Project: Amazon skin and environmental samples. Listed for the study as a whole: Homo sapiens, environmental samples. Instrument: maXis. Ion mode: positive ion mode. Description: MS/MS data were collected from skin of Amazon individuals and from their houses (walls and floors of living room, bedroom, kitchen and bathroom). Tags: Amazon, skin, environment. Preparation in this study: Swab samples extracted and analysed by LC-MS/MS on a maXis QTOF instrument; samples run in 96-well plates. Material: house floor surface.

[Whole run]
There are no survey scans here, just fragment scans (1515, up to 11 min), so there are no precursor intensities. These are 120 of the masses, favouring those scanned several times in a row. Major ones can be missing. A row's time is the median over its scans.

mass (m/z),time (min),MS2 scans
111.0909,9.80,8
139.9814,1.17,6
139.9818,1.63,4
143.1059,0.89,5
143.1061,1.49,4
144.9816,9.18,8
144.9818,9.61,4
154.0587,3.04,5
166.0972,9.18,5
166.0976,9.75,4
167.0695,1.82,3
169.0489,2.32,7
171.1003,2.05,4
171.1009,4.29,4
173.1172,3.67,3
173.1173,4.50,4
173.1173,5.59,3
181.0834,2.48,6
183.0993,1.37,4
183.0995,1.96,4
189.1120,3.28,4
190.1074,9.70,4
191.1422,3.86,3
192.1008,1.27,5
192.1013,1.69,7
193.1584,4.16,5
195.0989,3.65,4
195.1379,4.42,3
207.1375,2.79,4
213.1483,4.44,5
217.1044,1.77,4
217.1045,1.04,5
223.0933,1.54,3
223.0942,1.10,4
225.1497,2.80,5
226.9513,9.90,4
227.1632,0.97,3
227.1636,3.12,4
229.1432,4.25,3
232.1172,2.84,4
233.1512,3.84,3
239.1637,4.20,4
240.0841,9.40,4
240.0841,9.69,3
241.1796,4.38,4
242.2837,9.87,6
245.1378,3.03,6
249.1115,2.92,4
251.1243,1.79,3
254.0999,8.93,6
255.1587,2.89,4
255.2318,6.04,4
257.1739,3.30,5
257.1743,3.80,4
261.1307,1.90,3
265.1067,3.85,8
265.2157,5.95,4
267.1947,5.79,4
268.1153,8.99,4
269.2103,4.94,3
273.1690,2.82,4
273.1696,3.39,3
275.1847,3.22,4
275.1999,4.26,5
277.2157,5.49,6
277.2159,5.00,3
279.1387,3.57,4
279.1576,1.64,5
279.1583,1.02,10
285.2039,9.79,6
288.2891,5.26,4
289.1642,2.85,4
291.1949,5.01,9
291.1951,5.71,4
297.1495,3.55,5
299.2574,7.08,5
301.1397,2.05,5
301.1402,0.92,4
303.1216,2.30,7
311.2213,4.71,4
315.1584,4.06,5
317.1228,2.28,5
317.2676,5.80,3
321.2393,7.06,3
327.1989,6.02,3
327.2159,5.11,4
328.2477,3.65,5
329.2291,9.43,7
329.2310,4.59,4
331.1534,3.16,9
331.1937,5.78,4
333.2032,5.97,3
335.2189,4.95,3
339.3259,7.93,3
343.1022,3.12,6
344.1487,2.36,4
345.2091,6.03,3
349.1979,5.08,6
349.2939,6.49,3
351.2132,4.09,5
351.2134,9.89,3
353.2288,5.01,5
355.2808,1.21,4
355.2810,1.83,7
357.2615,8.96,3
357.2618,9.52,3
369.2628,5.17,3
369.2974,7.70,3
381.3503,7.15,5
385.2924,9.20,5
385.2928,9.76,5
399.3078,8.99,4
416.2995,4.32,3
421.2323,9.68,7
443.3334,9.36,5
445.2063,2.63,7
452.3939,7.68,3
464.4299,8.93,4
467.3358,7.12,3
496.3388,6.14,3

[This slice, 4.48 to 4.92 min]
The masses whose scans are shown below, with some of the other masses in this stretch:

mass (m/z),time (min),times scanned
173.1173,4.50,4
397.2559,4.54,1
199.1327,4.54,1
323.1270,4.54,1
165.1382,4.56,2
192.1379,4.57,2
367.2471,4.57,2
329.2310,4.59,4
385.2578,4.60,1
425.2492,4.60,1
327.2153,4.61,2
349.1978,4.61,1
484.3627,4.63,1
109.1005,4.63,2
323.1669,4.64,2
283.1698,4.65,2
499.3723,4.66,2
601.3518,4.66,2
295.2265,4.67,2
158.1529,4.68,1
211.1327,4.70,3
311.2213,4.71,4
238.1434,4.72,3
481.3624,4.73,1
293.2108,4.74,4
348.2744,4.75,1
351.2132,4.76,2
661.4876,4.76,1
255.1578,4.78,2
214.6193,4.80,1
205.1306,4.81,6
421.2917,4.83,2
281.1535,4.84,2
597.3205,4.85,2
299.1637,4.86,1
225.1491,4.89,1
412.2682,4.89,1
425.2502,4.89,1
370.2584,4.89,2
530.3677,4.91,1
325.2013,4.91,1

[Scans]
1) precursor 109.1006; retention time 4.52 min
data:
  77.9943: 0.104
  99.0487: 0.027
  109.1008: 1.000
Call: Tentative composition C8H13+. May be an in-source fragment.

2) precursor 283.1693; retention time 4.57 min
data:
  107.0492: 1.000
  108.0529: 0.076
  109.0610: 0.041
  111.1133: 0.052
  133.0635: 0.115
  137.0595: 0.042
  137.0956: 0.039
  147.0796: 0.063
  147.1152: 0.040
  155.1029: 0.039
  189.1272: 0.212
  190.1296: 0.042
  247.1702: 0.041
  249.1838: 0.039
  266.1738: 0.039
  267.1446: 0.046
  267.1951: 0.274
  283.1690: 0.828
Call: Ion C19H23O2+, likely [M+H]+ of C19H22O2; structure open. Estimated probability 0.77.
Fragment ions: 107.0492 C7H7O+ (C12H16O lost); 137.0595 C8H9O2+ (C11H14 lost); 147.0796 C10H11O+ (C9H12O lost); 189.1272 C13H17O+ (C6H6O lost); 283.1690 C19H23O2+ (precursor)

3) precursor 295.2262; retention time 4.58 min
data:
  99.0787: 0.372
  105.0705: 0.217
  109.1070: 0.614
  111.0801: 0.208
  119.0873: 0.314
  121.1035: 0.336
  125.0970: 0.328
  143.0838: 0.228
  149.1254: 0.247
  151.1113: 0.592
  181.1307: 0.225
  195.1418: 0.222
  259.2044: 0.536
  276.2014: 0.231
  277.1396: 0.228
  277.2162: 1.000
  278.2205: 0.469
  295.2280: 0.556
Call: Ion formula C18H31O3+; adduct and structure open. Some main peaks are unassigned, so the spectrum may be mixed.

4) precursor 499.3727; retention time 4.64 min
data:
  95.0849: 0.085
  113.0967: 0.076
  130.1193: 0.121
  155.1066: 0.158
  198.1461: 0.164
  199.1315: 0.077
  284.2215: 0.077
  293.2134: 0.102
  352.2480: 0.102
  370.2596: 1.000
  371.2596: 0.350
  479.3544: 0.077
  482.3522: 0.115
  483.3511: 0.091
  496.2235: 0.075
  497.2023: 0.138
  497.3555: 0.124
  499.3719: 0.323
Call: Low-mass fragments fit 113.0967 C7H13O+, 95.0849 C7H11+.

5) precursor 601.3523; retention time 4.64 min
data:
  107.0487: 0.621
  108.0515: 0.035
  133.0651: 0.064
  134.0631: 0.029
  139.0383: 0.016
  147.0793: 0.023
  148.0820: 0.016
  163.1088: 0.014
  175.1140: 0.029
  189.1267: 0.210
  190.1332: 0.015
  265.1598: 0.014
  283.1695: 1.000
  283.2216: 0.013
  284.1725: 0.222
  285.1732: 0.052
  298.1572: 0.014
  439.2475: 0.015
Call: Tentative composition C38H49O6+. Estimated probability 0.80.
Fragment ions: 107.0487 C7H7O+; 133.0651 C9H9O+; 189.1267 C13H17O+; 283.1695 C19H23O2+

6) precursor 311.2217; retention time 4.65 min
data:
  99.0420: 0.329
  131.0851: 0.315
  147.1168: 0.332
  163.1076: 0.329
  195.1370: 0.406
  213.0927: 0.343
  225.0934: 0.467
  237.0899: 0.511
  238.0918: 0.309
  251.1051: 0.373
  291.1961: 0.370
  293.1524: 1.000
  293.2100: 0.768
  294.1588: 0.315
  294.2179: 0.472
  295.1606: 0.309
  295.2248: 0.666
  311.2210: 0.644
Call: Ion C18H31O4+, likely [M+H]+ of C18H30O4; structure open.

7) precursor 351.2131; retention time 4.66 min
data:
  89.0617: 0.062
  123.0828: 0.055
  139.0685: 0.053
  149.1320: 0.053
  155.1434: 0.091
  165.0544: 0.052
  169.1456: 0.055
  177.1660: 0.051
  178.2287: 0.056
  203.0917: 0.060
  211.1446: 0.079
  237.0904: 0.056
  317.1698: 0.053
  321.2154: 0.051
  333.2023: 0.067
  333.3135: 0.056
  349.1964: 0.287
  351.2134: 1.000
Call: Tentative composition C18H32NaO5+. Another ion of the same compound would help confirm this.

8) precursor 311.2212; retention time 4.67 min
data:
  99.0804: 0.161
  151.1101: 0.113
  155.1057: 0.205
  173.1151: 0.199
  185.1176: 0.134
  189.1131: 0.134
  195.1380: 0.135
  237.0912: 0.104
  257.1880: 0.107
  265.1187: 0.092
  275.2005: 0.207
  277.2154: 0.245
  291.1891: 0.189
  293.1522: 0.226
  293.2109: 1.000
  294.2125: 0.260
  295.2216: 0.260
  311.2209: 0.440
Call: Ion C18H31O4+, likely [M+H]+ of C18H30O4; structure open. Estimated probability 0.73.
Fragment ions: 99.0804 C6H11O+; 155.1057 C9H15O2+ (C9H16O2 lost); 185.1176 C10H17O3+ (C8H14O lost); 189.1131 C9H17O4+ (C9H14 lost); 195.1380 C12H19O2+ (C6H12O2 lost); 275.2005 C18H27O2+ (2 H2O lost); 293.2109 C18H29O3+ (H2O lost); 311.2209 C18H31O4+ (precursor)

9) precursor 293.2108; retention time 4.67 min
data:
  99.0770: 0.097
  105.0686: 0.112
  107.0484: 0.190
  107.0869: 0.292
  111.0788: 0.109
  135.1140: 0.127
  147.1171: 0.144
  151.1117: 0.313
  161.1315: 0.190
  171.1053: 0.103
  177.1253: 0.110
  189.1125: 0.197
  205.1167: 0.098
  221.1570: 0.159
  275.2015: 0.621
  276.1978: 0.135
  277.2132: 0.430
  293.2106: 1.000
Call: Ion formula C18H29O3+; adduct and structure open.

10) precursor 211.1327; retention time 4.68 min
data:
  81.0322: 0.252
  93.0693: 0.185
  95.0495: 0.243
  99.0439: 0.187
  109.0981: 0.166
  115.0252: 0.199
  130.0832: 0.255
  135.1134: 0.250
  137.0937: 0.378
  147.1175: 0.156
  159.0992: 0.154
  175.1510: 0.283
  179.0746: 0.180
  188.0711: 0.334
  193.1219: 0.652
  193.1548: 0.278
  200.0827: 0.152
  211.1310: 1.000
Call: Neutral losses: H2O to 193.1219, CH2O2 + H2O to 147.1175. Low-mass fragments fit 147.1175 C11H15+, 95.0495 C6H7O+, 93.0693 C7H9+.

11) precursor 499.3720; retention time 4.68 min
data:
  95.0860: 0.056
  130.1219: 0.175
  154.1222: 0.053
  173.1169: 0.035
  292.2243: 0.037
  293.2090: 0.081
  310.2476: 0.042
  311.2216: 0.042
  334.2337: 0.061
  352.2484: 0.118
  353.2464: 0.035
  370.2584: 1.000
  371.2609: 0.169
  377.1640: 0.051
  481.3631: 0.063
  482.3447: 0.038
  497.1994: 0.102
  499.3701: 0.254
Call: Low-mass fragments fit 95.0860 C7H11+. Candidate ion formulas, none certain: C27H51N2O6+, score 0.30.

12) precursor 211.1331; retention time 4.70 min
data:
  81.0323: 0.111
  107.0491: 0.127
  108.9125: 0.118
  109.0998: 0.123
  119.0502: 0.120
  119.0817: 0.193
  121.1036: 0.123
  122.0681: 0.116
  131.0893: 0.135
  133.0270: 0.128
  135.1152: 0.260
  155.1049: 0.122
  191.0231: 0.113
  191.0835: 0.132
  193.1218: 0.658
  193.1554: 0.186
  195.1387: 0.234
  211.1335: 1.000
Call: Ion formula C12H19O3+; adduct and structure open.

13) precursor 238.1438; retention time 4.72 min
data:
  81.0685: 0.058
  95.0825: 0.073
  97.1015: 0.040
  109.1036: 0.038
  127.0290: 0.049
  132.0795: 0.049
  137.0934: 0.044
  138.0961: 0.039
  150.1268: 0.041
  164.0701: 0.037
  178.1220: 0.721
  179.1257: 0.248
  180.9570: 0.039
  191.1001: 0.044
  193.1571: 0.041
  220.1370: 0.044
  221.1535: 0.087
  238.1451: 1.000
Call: Ion C13H20NO3+, likely [M+H]+ of C13H19NO3; structure open. Estimated probability 0.81.
Fragment ions: 97.1015 C7H13+ (C6H7NO3 lost); 150.1268 C10H16N+ (C3H4O3 lost); 164.0701 C9H10NO2+ (C4H10O lost); 178.1220 C11H16NO+ (C2H4O2 lost); 238.1451 C13H20NO3+ (precursor)

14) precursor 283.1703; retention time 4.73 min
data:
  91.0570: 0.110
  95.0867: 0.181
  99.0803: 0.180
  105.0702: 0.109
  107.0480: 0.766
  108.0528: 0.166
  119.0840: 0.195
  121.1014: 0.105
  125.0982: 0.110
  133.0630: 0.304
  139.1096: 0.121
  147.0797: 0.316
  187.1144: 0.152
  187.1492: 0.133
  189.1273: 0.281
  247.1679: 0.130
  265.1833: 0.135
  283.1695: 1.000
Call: Tentative composition C19H23O2+.

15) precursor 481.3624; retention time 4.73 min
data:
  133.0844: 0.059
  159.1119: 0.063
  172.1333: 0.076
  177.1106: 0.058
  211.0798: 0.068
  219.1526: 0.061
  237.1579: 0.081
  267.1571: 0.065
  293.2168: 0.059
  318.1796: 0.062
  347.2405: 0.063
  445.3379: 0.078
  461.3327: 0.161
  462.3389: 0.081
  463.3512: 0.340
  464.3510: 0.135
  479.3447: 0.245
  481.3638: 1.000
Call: Neutral losses: H2O to 463.3512.

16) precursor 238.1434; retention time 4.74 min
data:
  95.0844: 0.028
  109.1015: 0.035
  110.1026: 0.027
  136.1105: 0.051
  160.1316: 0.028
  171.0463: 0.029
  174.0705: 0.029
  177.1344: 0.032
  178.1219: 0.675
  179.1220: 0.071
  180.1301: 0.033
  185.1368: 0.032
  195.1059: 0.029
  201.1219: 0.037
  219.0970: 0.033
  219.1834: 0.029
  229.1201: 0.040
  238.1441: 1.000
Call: Tentative composition C13H20NO3+. Estimated probability 0.57.
Fragment ions: 109.1015 C8H13+ (C5H7NO3 lost); 178.1219 C11H16NO+ (C2H4O2 lost); 238.1441 C13H20NO3+ (precursor)

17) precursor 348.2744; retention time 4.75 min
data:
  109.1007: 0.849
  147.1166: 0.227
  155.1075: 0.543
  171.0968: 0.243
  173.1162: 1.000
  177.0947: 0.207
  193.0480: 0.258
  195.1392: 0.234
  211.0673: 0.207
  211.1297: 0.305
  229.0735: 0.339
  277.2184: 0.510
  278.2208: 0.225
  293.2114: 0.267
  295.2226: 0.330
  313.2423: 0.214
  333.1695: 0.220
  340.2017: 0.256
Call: Tentative composition C18H38NO5+. Some main peaks are unassigned, so the spectrum may be mixed.

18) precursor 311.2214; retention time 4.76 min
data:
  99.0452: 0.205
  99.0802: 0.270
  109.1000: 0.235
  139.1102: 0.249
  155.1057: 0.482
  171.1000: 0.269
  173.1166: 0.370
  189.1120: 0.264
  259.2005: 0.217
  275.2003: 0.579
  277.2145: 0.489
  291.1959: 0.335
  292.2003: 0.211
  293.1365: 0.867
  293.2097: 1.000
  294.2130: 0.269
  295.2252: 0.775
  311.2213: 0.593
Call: Tentative composition C18H31O4+.

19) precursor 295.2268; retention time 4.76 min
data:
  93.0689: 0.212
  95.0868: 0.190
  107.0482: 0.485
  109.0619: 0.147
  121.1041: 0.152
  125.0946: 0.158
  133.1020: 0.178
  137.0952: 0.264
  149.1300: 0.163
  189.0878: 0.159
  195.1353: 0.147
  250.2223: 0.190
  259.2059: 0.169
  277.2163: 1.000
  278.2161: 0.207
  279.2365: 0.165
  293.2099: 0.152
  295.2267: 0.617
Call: Ion formula C18H31O3+; adduct and structure open.

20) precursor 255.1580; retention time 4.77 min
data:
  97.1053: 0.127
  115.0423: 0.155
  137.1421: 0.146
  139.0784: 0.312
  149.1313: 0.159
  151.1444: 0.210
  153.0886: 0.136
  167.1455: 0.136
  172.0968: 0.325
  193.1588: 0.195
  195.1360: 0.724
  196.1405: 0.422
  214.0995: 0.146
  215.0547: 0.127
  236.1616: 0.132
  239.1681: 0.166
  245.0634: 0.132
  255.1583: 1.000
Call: Ion formula C14H23O4+; adduct and structure open. A better scan would help confirm this. Some main peaks are unassigned, so the spectrum may be mixed.

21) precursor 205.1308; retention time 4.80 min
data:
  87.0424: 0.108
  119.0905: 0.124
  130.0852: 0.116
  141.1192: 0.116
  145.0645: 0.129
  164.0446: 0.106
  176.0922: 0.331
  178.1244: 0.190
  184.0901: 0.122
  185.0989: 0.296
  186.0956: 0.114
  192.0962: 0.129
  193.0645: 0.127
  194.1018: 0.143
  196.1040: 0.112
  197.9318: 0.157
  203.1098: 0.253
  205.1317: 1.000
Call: Tentative composition C10H18N2NaO+. Another ion of the same compound would help confirm this. Some main peaks are unassigned, so the spectrum may be mixed.

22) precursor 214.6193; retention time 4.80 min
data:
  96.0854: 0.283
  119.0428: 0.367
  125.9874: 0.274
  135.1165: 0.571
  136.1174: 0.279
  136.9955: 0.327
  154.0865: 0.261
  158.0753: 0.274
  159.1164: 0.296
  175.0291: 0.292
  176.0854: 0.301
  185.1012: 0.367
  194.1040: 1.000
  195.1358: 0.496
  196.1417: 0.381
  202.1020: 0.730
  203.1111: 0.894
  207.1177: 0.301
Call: No confident match or formula.

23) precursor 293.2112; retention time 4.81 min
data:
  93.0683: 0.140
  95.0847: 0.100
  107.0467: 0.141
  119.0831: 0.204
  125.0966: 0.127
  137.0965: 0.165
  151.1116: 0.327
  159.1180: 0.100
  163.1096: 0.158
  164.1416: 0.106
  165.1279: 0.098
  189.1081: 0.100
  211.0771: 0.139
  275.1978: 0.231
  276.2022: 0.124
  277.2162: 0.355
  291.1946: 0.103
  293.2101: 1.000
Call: Ion formula C18H29O3+; adduct and structure open.

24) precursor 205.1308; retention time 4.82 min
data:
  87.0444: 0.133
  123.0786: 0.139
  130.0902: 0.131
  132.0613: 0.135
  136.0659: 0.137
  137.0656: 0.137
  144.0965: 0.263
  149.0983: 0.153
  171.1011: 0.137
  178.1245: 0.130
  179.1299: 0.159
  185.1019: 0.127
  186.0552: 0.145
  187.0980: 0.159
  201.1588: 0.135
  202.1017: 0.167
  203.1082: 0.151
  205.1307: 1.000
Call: Tentative composition C10H18N2NaO+. Another ion of the same compound would help confirm this. Some main peaks are unassigned, so the spectrum may be mixed.

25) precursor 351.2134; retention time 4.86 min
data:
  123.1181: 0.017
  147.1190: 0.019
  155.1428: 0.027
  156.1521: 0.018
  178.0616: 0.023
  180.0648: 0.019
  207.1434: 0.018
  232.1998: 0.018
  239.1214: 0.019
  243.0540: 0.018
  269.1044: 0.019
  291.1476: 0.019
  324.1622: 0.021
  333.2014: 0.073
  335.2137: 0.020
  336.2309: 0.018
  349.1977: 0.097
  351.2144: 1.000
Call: Neutral losses: H2O to 333.2014. Candidate ion formulas, none certain: C15H31N2O7+, score 0.35.

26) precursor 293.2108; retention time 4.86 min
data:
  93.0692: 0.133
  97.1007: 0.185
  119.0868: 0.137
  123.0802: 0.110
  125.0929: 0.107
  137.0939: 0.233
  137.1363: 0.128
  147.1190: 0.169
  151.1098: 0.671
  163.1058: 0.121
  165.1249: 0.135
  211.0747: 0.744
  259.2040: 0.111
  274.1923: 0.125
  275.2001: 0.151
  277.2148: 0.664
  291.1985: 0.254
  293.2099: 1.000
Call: Tentative composition C18H29O3+.

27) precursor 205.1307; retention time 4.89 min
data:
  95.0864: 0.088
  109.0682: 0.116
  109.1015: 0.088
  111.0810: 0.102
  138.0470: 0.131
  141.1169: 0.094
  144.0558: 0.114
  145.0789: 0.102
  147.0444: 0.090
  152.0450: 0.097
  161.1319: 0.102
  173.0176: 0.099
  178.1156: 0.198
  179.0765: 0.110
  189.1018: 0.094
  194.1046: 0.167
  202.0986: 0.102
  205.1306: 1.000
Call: Tentative composition C10H18N2NaO+. Another ion of the same compound would help confirm this.

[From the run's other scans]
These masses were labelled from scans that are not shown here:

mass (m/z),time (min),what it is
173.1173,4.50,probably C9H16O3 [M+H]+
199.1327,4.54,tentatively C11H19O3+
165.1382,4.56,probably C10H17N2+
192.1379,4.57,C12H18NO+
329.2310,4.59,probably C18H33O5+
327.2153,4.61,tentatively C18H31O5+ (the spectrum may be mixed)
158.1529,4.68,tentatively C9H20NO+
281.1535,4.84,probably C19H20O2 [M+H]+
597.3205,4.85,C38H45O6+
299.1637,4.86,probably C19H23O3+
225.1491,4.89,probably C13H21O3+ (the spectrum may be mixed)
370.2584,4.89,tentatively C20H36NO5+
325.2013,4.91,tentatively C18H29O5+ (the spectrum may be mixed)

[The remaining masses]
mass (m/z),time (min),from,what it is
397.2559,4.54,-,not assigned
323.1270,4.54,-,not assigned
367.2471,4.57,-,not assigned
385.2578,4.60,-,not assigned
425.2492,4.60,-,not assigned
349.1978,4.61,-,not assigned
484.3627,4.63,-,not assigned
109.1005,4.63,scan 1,tentatively C8H13+
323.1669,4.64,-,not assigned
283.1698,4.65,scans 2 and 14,probably C19H22O2 [M+H]+
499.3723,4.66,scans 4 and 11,not assigned
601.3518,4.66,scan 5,tentatively C38H49O6+
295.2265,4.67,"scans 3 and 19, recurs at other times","probably C18H31O3+ (the spectrum may be mixed) (perhaps background, or a peak's tail)"
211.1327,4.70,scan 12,probably C12H19O3+
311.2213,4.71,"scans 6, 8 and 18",probably C18H30O4 [M+H]+
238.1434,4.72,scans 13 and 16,probably C13H19NO3 [M+H]+
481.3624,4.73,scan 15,not assigned
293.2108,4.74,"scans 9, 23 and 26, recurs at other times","probably C18H29O3+ (perhaps background, or a peak's tail)"
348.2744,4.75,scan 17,tentatively C18H38NO5+ (the spectrum may be mixed)
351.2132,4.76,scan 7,tentatively C18H32NaO5+
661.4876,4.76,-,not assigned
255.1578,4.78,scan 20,probably C14H23O4+ (the spectrum may be mixed)
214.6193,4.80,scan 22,not assigned
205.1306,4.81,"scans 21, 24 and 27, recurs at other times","tentatively C10H18N2NaO+ (the spectrum may be mixed) (perhaps background, or a peak's tail)"
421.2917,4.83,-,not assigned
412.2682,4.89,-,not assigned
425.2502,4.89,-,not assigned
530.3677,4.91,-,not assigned